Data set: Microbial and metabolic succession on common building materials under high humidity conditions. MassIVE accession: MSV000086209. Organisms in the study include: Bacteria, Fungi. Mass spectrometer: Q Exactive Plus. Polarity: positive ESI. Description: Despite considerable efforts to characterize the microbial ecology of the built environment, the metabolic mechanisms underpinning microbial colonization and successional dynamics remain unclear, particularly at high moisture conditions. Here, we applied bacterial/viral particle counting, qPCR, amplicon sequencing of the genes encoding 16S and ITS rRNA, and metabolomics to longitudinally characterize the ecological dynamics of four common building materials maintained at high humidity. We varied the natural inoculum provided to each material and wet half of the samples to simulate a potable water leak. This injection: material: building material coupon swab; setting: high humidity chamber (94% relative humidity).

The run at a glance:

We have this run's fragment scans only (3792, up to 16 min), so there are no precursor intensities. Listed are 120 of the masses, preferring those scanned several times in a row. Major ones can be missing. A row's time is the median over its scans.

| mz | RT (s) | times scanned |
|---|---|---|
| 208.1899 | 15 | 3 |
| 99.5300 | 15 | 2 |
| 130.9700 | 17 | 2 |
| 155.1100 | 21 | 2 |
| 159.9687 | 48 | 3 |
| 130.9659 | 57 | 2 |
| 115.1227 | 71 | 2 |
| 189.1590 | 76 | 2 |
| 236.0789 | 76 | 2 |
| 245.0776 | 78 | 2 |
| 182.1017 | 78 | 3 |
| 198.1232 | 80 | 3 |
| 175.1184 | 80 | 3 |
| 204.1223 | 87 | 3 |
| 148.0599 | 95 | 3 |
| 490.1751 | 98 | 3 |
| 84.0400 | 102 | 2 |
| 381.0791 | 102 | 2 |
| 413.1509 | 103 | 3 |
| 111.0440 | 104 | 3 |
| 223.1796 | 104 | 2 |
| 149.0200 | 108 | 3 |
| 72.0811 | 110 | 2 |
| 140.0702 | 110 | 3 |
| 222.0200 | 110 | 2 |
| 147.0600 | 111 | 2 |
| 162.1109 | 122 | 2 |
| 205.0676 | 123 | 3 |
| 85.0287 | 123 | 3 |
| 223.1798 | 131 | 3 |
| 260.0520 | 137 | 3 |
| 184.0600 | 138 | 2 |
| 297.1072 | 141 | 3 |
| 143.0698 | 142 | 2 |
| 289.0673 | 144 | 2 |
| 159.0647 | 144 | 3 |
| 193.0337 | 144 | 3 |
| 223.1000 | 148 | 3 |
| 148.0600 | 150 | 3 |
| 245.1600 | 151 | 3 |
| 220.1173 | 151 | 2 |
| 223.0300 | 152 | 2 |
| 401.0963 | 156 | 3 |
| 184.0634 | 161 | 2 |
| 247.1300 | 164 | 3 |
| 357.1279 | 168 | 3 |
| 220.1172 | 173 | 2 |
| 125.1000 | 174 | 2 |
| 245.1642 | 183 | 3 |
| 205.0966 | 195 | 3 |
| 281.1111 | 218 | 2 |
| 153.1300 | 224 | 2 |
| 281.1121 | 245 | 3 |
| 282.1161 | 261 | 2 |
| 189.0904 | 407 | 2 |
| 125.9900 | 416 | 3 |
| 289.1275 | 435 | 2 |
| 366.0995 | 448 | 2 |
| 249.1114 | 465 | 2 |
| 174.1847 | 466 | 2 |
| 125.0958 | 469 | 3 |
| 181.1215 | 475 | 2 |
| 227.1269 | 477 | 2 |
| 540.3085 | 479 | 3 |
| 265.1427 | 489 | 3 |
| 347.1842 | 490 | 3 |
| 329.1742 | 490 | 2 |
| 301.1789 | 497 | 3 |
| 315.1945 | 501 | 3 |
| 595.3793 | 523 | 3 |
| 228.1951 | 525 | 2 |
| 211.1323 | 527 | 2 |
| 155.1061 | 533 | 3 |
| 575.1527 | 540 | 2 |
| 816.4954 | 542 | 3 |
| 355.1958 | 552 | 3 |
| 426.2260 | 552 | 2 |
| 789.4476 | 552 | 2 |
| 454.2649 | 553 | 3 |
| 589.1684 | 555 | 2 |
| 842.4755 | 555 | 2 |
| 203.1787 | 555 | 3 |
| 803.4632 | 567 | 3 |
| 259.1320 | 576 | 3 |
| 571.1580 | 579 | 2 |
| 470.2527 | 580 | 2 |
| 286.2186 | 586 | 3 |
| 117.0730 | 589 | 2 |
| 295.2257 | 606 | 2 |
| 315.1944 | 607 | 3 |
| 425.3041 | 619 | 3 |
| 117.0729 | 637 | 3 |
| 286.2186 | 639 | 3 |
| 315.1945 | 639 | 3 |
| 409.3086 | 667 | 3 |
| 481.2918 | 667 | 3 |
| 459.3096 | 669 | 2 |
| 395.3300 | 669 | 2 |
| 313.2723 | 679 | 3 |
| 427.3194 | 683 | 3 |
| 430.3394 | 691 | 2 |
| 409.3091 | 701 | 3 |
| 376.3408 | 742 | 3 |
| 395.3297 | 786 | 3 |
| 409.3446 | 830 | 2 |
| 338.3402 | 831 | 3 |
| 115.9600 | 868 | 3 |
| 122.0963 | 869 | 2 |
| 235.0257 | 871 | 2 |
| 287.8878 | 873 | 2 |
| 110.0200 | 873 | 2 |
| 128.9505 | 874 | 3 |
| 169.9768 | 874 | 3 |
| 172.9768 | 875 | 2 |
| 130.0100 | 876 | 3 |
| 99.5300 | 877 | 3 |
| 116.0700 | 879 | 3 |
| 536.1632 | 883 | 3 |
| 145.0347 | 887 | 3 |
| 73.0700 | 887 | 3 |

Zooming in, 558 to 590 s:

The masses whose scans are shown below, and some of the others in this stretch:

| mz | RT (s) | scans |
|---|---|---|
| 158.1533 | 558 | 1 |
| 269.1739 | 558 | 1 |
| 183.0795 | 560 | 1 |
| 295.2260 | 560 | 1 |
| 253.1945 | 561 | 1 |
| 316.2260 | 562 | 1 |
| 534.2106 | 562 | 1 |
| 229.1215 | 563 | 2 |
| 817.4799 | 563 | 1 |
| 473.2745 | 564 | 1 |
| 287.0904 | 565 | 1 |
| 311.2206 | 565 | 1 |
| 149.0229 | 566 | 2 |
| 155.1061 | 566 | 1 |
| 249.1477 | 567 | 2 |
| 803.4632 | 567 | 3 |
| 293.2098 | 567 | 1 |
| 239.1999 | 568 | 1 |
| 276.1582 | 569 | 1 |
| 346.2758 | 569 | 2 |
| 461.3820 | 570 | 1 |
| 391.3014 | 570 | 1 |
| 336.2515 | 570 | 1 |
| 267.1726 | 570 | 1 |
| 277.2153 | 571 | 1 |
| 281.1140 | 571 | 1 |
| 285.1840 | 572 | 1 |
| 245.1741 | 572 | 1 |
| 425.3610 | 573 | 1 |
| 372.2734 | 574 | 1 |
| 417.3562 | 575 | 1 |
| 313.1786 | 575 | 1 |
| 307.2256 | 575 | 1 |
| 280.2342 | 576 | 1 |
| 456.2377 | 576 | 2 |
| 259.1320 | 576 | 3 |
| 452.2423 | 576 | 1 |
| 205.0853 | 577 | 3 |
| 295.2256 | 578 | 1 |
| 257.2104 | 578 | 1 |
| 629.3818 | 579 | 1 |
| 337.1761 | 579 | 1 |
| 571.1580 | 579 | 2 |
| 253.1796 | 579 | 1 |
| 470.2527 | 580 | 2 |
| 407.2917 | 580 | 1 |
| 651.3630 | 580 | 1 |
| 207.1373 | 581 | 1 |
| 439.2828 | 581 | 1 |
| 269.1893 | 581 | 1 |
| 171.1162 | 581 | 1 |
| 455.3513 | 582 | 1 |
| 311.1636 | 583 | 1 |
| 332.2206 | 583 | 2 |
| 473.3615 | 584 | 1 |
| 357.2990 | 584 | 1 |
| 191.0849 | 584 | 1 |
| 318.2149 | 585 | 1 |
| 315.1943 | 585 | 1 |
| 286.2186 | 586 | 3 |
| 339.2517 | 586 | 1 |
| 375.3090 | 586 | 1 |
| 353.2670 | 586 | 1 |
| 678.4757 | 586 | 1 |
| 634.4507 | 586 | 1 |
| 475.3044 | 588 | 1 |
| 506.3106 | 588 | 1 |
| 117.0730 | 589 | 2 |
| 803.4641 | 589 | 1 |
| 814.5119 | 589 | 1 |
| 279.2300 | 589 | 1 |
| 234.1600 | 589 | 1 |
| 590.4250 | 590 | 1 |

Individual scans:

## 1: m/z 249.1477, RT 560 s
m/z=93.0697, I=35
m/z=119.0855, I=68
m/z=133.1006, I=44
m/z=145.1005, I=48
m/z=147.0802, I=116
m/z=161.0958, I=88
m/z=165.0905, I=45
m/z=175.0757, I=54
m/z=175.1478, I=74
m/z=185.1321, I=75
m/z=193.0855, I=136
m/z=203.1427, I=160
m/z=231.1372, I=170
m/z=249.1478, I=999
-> Ion C15H21O3+, likely [M+H]+ of C15H20O3; structure open. A better scan would help confirm this. Confidence 0.79.
Annotated peaks:
  93.0697 = C7H9+
  119.0855 = C9H11+
  133.1006 = C10H13+
  145.1005 = C11H13+
  147.0802 = C10H11O+
  161.0958 = C11H13O+
  165.0905 = C10H13O2+
  175.0757 = C11H11O2+
  175.1478 = C13H19+
  185.1321 = C14H17+
  193.0855 = C11H13O3+
  203.1427 = C14H19O+
  231.1372 = C15H19O2+
  249.1478 = precursor
Ranked candidates for C15H20O3 [M+H]+:
  25% parthenolide, C=C1C(=O)OC2C1CCC(C)=CCCC1(C)OC21
  10% Damsin, C=C1C(=O)OC2C1CCC(C)C1CCC(=O)C12C
  3% CC1=CC2CC34OC5OC5C3(O4)C(C)(C)C2CC1
  62% none of these

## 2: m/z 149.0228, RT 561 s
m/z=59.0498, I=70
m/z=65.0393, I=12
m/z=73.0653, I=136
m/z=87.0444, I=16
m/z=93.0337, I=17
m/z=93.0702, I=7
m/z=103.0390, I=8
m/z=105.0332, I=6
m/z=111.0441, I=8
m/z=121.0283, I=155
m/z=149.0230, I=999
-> Composition C8H5O3+; not identified further.

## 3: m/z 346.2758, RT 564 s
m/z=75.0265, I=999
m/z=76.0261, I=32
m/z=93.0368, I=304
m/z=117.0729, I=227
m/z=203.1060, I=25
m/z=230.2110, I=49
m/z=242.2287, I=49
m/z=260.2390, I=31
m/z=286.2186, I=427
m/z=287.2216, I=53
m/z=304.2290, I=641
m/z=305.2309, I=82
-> Precursor loses C3H6 to 304.2290. Ranked ion formulas (unconfirmed): C19H40NO2S+ 0.15. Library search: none.

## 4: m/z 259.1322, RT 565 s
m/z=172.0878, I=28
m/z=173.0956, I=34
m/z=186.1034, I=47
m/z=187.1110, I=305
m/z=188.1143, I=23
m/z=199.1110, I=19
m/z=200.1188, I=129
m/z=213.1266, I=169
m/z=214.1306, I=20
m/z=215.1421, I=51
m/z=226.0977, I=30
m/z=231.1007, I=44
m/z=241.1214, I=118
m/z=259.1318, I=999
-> Composition C16H19O3+; not identified further. Confidence 1.00.
Annotated peaks:
  173.0956 = C12H13O+
  186.1034 = C13H14O+•
  187.1110 = C13H15O+
  199.1110 = C14H15O+
  200.1188 = C14H16O+•
  213.1266 = C15H17O+
  215.1421 = C15H19O+
  231.1007 = C14H15O3+
  241.1214 = C16H17O2+
  259.1318 = precursor

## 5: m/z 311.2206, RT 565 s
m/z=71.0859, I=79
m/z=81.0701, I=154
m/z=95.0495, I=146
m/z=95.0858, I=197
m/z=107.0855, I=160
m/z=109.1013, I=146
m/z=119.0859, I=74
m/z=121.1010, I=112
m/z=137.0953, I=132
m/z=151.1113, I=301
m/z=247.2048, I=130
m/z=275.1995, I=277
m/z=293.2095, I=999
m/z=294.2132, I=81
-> Composition C18H31O4+; not identified further. Confidence 1.00.
Annotated peaks:
  71.0859 = C5H11+
  81.0701 = C6H9+
  95.0495 = C6H7O+
  95.0858 = C7H11+
  107.0855 = C8H11+
  109.1013 = C8H13+
  119.0859 = C9H11+
  121.1010 = C9H13+
  137.0953 = C9H13O+
  151.1113 = C10H15O+
  247.2048 = C17H27O+
  275.1995 = C18H27O2+

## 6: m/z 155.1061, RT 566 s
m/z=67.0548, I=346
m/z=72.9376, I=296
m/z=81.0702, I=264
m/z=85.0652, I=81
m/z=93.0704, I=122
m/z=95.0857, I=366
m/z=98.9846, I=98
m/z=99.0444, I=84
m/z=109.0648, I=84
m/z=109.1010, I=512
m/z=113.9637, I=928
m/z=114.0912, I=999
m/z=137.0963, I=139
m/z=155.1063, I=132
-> Ion C9H15O2+, likely [M+H]+ of C9H14O2; structure open. Much of the strong signal is not assigned to this ion.

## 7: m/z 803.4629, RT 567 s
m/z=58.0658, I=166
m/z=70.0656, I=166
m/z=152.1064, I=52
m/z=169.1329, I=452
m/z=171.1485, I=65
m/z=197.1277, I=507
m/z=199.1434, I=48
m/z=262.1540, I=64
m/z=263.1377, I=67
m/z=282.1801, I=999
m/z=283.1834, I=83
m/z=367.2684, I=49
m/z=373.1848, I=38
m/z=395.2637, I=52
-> Small ions: 70.0656 C4H8N+, 58.0658 C3H8N+. Formula: undetermined. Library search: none.

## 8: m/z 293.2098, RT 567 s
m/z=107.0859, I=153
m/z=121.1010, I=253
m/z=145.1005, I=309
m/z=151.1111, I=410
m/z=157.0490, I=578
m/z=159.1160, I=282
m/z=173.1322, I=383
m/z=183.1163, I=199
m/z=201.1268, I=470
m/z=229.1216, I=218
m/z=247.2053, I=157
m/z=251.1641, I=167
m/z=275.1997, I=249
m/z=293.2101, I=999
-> Composition C18H29O3+; not identified further. Confidence 0.98.
Annotated peaks:
  107.0859 = C8H11+
  121.1010 = C9H13+
  145.1005 = C11H13+
  151.1111 = C10H15O+
  159.1160 = C12H15+
  173.1322 = C13H17+
  247.2053 = C17H27O+
  251.1641 = C15H23O3+
  275.1997 = C18H27O2+
  293.2101 = precursor

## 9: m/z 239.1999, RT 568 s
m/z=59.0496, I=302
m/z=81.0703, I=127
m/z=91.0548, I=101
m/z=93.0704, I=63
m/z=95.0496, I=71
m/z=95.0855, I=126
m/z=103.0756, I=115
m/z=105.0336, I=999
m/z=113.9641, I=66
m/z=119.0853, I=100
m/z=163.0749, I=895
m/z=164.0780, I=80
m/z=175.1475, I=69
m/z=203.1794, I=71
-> Ion C15H27O2+, likely [M+H]+ of C15H26O2; structure open.

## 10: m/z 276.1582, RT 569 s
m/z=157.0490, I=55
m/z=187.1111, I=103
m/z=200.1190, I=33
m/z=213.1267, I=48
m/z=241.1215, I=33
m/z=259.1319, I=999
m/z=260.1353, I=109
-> Composition C16H22NO3+; not identified further. Confidence 0.96.
Annotated peaks:
  187.1111 = C13H15O+
  213.1267 = C15H17O+
  259.1319 = C16H19O3+

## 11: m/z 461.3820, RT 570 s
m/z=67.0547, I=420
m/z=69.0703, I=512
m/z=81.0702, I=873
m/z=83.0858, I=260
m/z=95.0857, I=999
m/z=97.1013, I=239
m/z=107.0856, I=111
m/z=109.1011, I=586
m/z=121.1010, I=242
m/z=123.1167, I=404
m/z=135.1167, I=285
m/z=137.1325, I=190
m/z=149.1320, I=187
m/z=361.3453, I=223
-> Ion C26H53O6+, likely [M+H]+ of C26H52O6; structure open. Confidence 0.93.
Annotated peaks:
  67.0547 = C5H7+
  69.0703 = C5H9+
  81.0702 = C6H9+
  83.0858 = C6H11+
  95.0857 = C7H11+
  97.1013 = C7H13+
  107.0856 = C8H11+
  109.1011 = C8H13+
  121.1010 = C9H13+
  123.1167 = C9H15+
  135.1167 = C10H15+
  137.1325 = C10H17+
  149.1320 = C11H17+
  361.3453 = C25H45O+
Ranked candidates for C26H52O6 [M+H]+:
  9% CCCCCCCCCC(O)C(O)CCC(O)C(O)CCCCCCCCCCC(=O)O (in silico)
  5% 2,16,17,21-tetrahydroxyhexacosanoic acid, CCCCCC(O)CCCC(O)C(O)CCCCCCCCCCCCCC(O)C(=O)O
  86% none of these

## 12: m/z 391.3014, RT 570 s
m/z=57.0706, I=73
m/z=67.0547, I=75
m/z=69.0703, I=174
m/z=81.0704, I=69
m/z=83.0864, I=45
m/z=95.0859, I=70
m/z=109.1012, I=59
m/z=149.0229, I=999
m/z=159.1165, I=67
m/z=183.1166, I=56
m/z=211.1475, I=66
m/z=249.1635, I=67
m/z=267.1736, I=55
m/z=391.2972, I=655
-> Small ions: 159.1165 C12H15+, 109.1012 C8H13+, 95.0859 C7H11+, 81.0704 C6H9+, 69.0703 C5H9+, 67.0547 C5H7+. Formula: undetermined. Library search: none.

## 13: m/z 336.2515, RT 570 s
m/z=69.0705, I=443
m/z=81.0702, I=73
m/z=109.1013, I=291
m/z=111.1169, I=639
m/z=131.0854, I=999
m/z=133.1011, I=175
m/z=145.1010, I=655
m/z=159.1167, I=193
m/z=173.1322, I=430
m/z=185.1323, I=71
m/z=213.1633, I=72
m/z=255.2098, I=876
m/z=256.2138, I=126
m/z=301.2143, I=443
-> Composition C20H34NO3+; not identified further. Confidence 1.00.
Annotated peaks:
  69.0705 = C5H9+
  81.0702 = C6H9+
  109.1013 = C8H13+
  111.1169 = C8H15+
  131.0854 = C10H11+
  133.1011 = C10H13+
  145.1010 = C11H13+
  159.1167 = C12H15+
  173.1322 = C13H17+
  255.2098 = C19H27+

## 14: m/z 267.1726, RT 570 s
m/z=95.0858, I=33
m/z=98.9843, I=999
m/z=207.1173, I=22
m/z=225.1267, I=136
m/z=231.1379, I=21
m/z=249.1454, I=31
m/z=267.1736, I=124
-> Composition C19H23O+; not identified further. A better scan would help confirm this. Much of the strong signal is not assigned to this ion.

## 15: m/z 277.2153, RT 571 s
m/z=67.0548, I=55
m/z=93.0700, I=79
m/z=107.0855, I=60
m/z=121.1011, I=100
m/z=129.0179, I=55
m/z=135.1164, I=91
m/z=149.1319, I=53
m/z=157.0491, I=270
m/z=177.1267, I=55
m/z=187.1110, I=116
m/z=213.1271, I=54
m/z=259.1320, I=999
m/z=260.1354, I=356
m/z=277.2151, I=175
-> Best ion formula, uncertain: C18H29O2+. Much of the strong signal is not assigned to this ion.

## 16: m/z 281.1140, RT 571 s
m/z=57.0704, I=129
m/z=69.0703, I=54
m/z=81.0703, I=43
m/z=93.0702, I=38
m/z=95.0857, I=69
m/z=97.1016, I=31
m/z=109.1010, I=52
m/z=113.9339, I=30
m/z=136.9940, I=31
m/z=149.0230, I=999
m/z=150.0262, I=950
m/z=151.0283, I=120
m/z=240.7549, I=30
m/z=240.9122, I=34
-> Ion C16H18NaO3+, likely [M+Na]+ of C16H18O3; structure open. Another ion of the same compound would help confirm this. Confidence 0.87.
Annotated peaks:
  57.0704 = C4H9+
  69.0703 = C5H9+
  81.0703 = C6H9+
  95.0857 = C7H11+
  109.1010 = C8H13+
  149.0230 = C8H5O3+

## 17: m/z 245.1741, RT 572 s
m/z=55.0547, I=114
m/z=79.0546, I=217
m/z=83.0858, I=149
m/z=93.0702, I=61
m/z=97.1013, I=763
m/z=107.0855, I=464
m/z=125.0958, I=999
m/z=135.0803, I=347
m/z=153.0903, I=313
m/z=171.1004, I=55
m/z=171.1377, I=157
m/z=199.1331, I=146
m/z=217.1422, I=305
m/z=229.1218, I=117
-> Putatively Diethyl azelate (C13H24O4, [M+H]+): CCOC(=O)CCCCCCCC(=O)OCC. Class: Lipids and lipid-like molecules > Fatty Acyls.
Annotated peaks:
  83.0858 = C6H11+
  93.0702 = C7H9+
  97.1013 = C7H13+
  107.0855 = C8H11+
  125.0958 = C8H13O+
  171.1004 = C9H15O3+
  171.1377 = C10H19O2+ (piece *CCCCCCCC(=O)OCC)
  199.1331 = C11H19O3+

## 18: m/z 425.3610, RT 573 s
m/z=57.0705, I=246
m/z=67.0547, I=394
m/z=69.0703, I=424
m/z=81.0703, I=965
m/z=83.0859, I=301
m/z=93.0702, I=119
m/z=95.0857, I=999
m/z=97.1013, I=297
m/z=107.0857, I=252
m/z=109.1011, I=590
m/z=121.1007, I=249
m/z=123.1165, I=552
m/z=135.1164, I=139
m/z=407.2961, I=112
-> Comes out with scan 11, and together they fit one molecule, C26H52O6, as [M+H]+ there and [M+H-2H2O]+ here. That would make the ion C26H49O4+.
Annotated peaks:
  57.0705 = C4H9+
  67.0547 = C5H7+
  69.0703 = C5H9+
  81.0703 = C6H9+
  83.0859 = C6H11+
  93.0702 = C7H9+
  95.0857 = C7H11+
  97.1013 = C7H13+
  107.0857 = C8H11+
  109.1011 = C8H13+
  121.1007 = C9H13+
  123.1165 = C9H15+
  135.1164 = C10H15+

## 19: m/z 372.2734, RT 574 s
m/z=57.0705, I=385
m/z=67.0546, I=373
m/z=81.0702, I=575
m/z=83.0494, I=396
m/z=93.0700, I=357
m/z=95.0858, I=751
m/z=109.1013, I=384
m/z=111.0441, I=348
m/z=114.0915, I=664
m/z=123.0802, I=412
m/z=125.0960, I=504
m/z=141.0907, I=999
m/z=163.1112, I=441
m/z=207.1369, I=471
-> Composition C20H38NO5+; not identified further. Confidence 0.98.
Annotated peaks:
  57.0705 = C4H9+
  67.0546 = C5H7+
  81.0702 = C6H9+
  83.0494 = C5H7O+
  93.0700 = C7H9+
  95.0858 = C7H11+
  109.1013 = C8H13+
  111.0441 = C6H7O2+
  123.0802 = C8H11O+
  125.0960 = C8H13O+
  141.0907 = C8H13O2+
  163.1112 = C11H15O+

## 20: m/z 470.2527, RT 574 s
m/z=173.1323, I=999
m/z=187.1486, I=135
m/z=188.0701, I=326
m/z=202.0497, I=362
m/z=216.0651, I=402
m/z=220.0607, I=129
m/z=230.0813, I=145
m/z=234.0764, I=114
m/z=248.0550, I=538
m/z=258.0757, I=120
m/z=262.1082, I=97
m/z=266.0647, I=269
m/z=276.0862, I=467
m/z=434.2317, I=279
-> Ion C27H36NO6+, likely [M+H]+ of C27H35NO6; structure open. Confidence 0.81.
Annotated peaks:
  173.1323 = C13H17+
  187.1486 = C14H19+
  188.0701 = C11H10NO2+
  202.0497 = C11H8NO3+
  216.0651 = C12H10NO3+
  220.0607 = C11H10NO4+
  230.0813 = C13H12NO3+
  234.0764 = C12H12NO4+
  248.0550 = C12H10NO5+
  258.0757 = C14H12NO4+
  262.1082 = C14H16NO4+
  266.0647 = C12H12NO6+
  276.0862 = C14H14NO5+
  434.2317 = C27H32NO4+

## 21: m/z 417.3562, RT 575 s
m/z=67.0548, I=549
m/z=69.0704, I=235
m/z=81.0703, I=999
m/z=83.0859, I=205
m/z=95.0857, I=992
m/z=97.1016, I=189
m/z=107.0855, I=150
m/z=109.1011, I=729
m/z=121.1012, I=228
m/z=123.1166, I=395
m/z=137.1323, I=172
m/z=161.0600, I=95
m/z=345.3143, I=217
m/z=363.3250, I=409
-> Ion C24H49O5+, likely [M+H]+ of C24H48O5; structure open. Confidence 0.82.
Annotated peaks:
  67.0548 = C5H7+
  69.0704 = C5H9+
  81.0703 = C6H9+
  83.0859 = C6H11+
  95.0857 = C7H11+
  97.1016 = C7H13+
  107.0855 = C8H11+
  109.1011 = C8H13+
  121.1012 = C9H13+
  123.1166 = C9H15+
  137.1323 = C10H17+
  345.3143 = C24H41O+
  363.3250 = C24H43O2+

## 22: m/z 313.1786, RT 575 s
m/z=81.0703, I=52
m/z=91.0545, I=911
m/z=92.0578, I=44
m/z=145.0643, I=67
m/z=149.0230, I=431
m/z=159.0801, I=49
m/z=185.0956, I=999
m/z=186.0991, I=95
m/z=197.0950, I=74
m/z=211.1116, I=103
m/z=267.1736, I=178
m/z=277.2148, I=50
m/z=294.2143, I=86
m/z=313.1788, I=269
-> Composition C20H25O3+; not identified further. Confidence 1.00.
Annotated peaks:
  81.0703 = C6H9+
  91.0545 = C7H7+
  145.0643 = C10H9O+
  149.0230 = C8H5O3+
  159.0801 = C11H11O+
  185.0956 = C13H13O+
  197.0950 = C14H13O+
  211.1116 = C15H15O+
  267.1736 = C19H23O+
  313.1788 = precursor

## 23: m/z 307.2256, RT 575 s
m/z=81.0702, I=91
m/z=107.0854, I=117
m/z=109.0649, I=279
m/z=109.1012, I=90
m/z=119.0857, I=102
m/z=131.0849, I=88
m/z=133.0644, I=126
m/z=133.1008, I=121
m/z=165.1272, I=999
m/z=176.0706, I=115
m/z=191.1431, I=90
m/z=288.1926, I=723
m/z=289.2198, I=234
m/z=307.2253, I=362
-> Composition C19H31O3+; not identified further. Confidence 0.99.
Annotated peaks:
  81.0702 = C6H9+
  107.0854 = C8H11+
  109.0649 = C7H9O+
  109.1012 = C8H13+
  119.0857 = C9H11+
  131.0849 = C10H11+
  133.0644 = C9H9O+
  133.1008 = C10H13+
  165.1272 = C11H17O+
  191.1431 = C13H19O+
  307.2253 = precursor

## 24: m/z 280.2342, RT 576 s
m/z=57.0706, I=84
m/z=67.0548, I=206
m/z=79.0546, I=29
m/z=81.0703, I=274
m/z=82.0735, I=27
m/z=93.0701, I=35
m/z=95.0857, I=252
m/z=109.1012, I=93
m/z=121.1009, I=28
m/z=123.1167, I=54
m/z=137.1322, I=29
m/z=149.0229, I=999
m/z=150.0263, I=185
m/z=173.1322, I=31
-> Composition C18H31O2+; not identified further. What was isolated is the M+1 isotope of that ion.

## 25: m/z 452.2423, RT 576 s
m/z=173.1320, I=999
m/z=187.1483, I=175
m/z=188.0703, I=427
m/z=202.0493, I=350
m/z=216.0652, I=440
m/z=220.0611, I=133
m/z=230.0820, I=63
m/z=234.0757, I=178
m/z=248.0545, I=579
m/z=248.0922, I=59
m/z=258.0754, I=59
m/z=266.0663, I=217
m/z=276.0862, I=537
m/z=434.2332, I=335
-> Comes out with scan 20, and the two masses fit one molecule, C27H35NO6, as [M+H]+ there and [M+H-H2O]+ here. So this ion is probably C27H34NO5+.
Annotated peaks:
  173.1320 = C13H17+
  187.1483 = C14H19+
  188.0703 = C11H10NO2+
  202.0493 = C11H8NO3+
  216.0652 = C12H10NO3+
  220.0611 = C11H10NO4+
  234.0757 = C12H12NO4+
  248.0545 = C12H10NO5+
  248.0922 = C13H14NO4+
  258.0754 = C14H12NO4+
  276.0862 = C14H14NO5+
  434.2332 = C27H32NO4+

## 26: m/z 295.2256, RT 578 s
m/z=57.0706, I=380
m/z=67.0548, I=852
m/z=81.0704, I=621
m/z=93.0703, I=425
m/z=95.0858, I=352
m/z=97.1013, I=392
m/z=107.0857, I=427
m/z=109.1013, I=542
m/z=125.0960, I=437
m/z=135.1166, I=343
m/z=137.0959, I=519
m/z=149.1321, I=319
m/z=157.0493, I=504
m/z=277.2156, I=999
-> Composition C18H31O3+; not identified further. Confidence 1.00.
Annotated peaks:
  57.0706 = C4H9+
  67.0548 = C5H7+
  81.0704 = C6H9+
  93.0703 = C7H9+
  95.0858 = C7H11+
  97.1013 = C7H13+
  107.0857 = C8H11+
  109.1013 = C8H13+
  125.0960 = C8H13O+
  135.1166 = C10H15+
  137.0959 = C9H13O+
  149.1321 = C11H17+
  277.2156 = C18H29O2+

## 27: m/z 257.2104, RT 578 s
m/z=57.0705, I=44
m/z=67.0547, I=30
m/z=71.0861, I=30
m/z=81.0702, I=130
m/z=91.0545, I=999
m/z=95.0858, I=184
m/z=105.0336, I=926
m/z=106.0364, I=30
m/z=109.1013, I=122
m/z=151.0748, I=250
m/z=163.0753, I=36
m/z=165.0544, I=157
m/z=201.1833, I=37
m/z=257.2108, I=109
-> Ion C15H29O3+, likely [M+H]+ of C15H28O3; structure open. Confidence 0.74.
Annotated peaks:
  57.0705 = C4H9+
  81.0702 = C6H9+
  91.0545 = C7H7+
  95.0858 = C7H11+
  109.1013 = C8H13+
  257.2108 = precursor

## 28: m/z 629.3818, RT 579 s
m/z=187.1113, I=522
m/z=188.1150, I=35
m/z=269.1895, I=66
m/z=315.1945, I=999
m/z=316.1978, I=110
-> Composition C40H53O6+; not identified further. Confidence 0.96. Likely class: Prenol lipids.
Annotated peaks:
  187.1113 = C13H15O+
  269.1895 = C19H25O+
  315.1945 = C20H27O3+

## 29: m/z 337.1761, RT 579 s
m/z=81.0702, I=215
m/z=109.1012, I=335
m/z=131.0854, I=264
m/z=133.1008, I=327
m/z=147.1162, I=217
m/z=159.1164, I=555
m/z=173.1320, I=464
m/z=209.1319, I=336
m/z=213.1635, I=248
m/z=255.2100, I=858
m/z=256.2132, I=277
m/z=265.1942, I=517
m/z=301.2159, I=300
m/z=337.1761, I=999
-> Composition C20H26NaO3+; not identified further. Another ion of the same compound would help confirm this. Confidence 0.95.
Annotated peaks:
  81.0702 = C6H9+
  109.1012 = C8H13+
  131.0854 = C10H11+
  133.1008 = C10H13+
  147.1162 = C11H15+
  159.1164 = C12H15+
  173.1320 = C13H17+
  209.1319 = C16H17+
  213.1635 = C16H21+
  337.1761 = precursor

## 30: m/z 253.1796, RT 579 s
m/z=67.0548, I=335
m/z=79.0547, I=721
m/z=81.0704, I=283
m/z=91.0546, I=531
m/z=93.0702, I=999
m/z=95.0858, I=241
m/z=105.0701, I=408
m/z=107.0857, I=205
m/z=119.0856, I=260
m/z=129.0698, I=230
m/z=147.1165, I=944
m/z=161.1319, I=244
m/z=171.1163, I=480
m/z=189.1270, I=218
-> Composition C15H25O3+; not identified further. Confidence 1.00.
Annotated peaks:
  67.0548 = C5H7+
  79.0547 = C6H7+
  81.0704 = C6H9+
  91.0546 = C7H7+
  93.0702 = C7H9+
  95.0858 = C7H11+
  105.0701 = C8H9+
  107.0857 = C8H11+
  119.0856 = C9H11+
  129.0698 = C10H9+
  147.1165 = C11H15+
  161.1319 = C12H17+
  171.1163 = C13H15+
  189.1270 = C13H17O+

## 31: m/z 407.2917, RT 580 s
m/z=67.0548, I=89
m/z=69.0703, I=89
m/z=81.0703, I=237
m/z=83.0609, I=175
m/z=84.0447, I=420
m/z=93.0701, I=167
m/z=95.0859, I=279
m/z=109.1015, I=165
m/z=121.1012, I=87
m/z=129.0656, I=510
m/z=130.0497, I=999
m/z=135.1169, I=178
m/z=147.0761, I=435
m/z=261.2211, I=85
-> Ranked ion formulas (unconfirmed): C20H43N2O4S+ 0.87. Top candidate: [M+H]+ of C20H42N2O4S. Under C20H43N2O4S+: fragment formulas: 261.2211 C18H29O+, 147.0761 C5H11N2O3+, 135.1169 C10H15+, 130.0497 C5H8NO3+, 129.0656 C5H9N2O2+, 121.1012 C9H13+, 109.1015 C8H13+, 95.0859 C7H11+, 93.0701 C7H9+, 84.0447 C4H6NO+, 83.0609 C4H7N2+, 81.0703 C6H9+, 69.0703 C5H9+, 67.0548 C5H7+. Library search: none.

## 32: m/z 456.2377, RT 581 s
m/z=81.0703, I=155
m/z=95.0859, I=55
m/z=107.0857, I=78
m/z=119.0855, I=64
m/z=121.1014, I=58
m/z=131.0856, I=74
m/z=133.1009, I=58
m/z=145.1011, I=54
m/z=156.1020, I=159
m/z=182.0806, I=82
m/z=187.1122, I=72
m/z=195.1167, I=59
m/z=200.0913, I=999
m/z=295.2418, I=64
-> Small ions: 156.1020 C8H14NO2+, 145.1011 C11H13+, 133.1009 C10H13+, 131.0856 C10H11+, 121.1014 C9H13+, 119.0855 C9H11+, 107.0857 C8H11+, 95.0859 C7H11+, 81.0703 C6H9+. Ranked ion formulas (unconfirmed): C26H34NO6+ 0.31. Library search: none.

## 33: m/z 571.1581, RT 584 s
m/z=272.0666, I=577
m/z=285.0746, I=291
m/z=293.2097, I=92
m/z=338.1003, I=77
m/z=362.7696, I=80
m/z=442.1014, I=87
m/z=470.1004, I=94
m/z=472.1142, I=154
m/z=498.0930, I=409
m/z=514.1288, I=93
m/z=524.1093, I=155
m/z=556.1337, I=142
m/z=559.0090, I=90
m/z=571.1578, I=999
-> Ion C32H27O10+, likely [M+H]+ of C32H26O10; structure open. Confidence 0.95. Likely class: Naphthopyrans.
Annotated peaks:
  272.0666 = C15H12O5+•
  285.0746 = C16H13O5+
  338.1003 = C16H18O8+•
  470.1004 = C27H18O8+•
  472.1142 = C27H20O8+•
  498.0930 = C28H18O9+•
  524.1093 = C30H20O9+•
  556.1337 = C31H24O10+•
  571.1578 = precursor
Ranked candidates for C32H26O10 [M+H]+:
  10% Aurasperone A, COc1cc(OC)c2c(O)c3c(=O)cc(C)oc3c(-c3c(OC)cc4cc5oc(C)cc(=O)c5c(O)c4c3OC)c2c1
  4% Rubasperone C, COc1cc(OC)c2c(c1)c(-c1c(OC)cc(OC)c3c(O)c4c(=O)cc(C)oc4cc13)c(O)c1c(=O)cc(C)oc12
  4% Nigerone, COc1cc(OC)c2c(O)c3c(=O)cc(C)oc3c(-c3c4cc(OC)cc(OC)c4c(O)c4c(=O)cc(C)oc34)c2c1
  3% COc1cc(OC)c2c(O)c3c(=O)cc(C)oc3cc2c1-c1c(OC)cc(OC)c2c(O)c3c(=O)cc(C)oc3cc12
  79% none of these

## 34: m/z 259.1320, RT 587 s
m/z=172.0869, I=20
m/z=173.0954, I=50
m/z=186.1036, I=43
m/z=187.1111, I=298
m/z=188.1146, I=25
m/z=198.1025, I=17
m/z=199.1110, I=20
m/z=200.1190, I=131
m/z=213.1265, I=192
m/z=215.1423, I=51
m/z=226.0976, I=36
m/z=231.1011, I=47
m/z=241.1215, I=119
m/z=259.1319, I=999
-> This mass peaks at the same time as that of scan 16, and together they fit one molecule, C16H18O3, as [M+Na]+ there and [M+H]+ here. That would make the ion C16H19O3+.
Annotated peaks:
  173.0954 = C12H13O+
  186.1036 = C13H14O+•
  187.1111 = C13H15O+
  199.1110 = C14H15O+
  200.1190 = C14H16O+•
  213.1265 = C15H17O+
  215.1423 = C15H19O+
  231.1011 = C14H15O3+
  241.1215 = C16H17O2+
  259.1319 = precursor

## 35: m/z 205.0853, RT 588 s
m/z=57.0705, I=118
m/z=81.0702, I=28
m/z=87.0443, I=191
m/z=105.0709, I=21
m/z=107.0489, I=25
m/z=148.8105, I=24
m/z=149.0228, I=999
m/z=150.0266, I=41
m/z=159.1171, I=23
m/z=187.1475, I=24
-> Composition C12H13O3+; not identified further. Confidence 1.00.
Annotated peaks:
  57.0705 = C4H9+
  87.0443 = C4H7O2+
  149.0228 = C8H5O3+

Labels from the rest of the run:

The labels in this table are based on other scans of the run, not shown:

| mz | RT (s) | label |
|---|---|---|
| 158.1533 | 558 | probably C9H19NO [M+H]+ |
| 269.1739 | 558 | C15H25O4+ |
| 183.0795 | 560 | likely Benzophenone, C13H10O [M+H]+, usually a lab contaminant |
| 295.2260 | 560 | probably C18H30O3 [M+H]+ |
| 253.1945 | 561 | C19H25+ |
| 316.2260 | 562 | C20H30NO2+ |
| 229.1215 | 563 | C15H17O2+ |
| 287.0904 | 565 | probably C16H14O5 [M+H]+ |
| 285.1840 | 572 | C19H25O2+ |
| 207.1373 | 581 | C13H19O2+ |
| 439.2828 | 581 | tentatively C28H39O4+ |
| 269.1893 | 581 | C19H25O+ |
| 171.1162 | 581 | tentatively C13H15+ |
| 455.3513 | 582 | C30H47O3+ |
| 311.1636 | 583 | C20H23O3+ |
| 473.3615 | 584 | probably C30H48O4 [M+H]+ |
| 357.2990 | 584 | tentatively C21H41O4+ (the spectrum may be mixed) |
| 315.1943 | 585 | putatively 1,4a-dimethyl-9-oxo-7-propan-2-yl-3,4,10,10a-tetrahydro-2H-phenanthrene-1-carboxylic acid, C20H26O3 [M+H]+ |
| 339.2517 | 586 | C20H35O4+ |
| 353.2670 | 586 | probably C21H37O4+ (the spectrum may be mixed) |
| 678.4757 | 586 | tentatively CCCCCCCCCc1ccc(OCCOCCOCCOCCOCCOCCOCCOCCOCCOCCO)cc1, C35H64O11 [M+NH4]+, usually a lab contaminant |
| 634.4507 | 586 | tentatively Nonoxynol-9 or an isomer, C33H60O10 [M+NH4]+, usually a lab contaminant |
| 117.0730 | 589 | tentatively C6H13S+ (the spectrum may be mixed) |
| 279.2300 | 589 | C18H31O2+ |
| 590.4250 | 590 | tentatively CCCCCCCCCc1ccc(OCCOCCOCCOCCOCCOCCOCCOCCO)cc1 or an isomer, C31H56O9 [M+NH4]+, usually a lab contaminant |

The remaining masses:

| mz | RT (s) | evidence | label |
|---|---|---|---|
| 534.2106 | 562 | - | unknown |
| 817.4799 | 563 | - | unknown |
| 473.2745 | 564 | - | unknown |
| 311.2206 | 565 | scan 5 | C18H31O4+ |
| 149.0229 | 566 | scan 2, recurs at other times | probably C8H5O3+ (perhaps background, or a peak's tail) |
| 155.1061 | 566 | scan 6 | probably C9H14O2 [M+H]+ (the spectrum may be mixed) |
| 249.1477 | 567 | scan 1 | probably C15H20O3 [M+H]+ |
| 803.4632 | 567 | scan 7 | unknown |
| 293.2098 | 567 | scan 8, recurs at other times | C18H29O3+ (perhaps background, or a peak's tail) |
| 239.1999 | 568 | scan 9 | probably C15H26O2 [M+H]+ |
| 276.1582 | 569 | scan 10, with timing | probably [M+NH4]+ of the molecule that gives 281.1140 (C16H18O3) |
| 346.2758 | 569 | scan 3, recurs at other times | unknown (perhaps background, or a peak's tail) |
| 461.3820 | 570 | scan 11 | probably C26H52O6 [M+H]+ |
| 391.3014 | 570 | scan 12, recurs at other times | unknown (perhaps background, or a peak's tail) |
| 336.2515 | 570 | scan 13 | C20H34NO3+ |
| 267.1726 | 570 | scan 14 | probably C19H23O+ (the spectrum may be mixed) |
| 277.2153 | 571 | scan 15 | tentatively C18H29O2+ (the spectrum may be mixed) |
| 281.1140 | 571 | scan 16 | probably C16H18O3 [M+Na]+ |
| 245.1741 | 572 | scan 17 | putatively Diethyl azelate, C13H24O4 [M+H]+, usually a lab contaminant |
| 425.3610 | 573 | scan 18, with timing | probably [M+H-2H2O]+ of the molecule that gives 461.3820 (C26H52O6) |
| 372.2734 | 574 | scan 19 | C20H38NO5+ |
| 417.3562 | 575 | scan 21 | probably C24H48O5 [M+H]+ |
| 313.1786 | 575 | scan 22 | C20H25O3+ |
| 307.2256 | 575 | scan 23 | C19H31O3+ |
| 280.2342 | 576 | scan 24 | perhaps an isotope peak of C18H31O2+ |
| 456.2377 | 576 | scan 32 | unknown |
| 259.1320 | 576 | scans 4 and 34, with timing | probably [M+H]+ of the molecule that gives 281.1140 (C16H18O3) |
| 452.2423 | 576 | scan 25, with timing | probably [M+H-H2O]+ of the molecule that gives 470.2527 (C27H35NO6) |
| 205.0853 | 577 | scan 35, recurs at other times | C12H13O3+ (perhaps background, or a peak's tail) |
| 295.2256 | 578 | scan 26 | C18H31O3+ |
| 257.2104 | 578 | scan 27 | probably C15H28O3 [M+H]+ |
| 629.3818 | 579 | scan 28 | C40H53O6+ |
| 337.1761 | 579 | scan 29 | probably C20H26NaO3+ |
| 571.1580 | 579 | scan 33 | probably C32H26O10 [M+H]+ |
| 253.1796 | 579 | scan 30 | C15H25O3+ |
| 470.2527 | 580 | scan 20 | probably C27H35NO6 [M+H]+ |
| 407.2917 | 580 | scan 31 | unknown |
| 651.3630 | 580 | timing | probably [2M+Na]+ of the molecule that gives 315.1943 (C20H26O3) |
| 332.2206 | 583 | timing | probably [M+NH4]+ of the molecule that gives 315.1943 (C20H26O3) |
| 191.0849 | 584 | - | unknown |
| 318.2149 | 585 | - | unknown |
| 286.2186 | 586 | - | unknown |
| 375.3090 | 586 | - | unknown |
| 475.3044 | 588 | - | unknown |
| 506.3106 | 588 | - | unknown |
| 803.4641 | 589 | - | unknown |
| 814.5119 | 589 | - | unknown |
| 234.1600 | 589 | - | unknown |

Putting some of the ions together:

- At 570 s, 2 masses probably come from one molecule, C26H52O6: 461.3820 [M+H]+ and 425.3610 [M+H-2H2O]+.
- At 571 s, 3 masses probably come from one molecule, C16H18O3: 281.1140 [M+Na]+, 259.1320 [M+H]+ and 276.1582 [M+NH4]+.
- At 580 s, 2 masses probably come from one molecule, C27H35NO6: 470.2527 [M+H]+ and 452.2423 [M+H-H2O]+.
- At 585 s, 3 masses probably come from one molecule, putatively 1,4a-dimethyl-9-oxo-7-propan-2-yl-3,4,10,10a-tetrahydro-2H-phenanthrene-1-carboxylic acid (C20H26O3): 315.1943 [M+H]+, 332.2206 [M+NH4]+ and 651.3630 [2M+Na]+.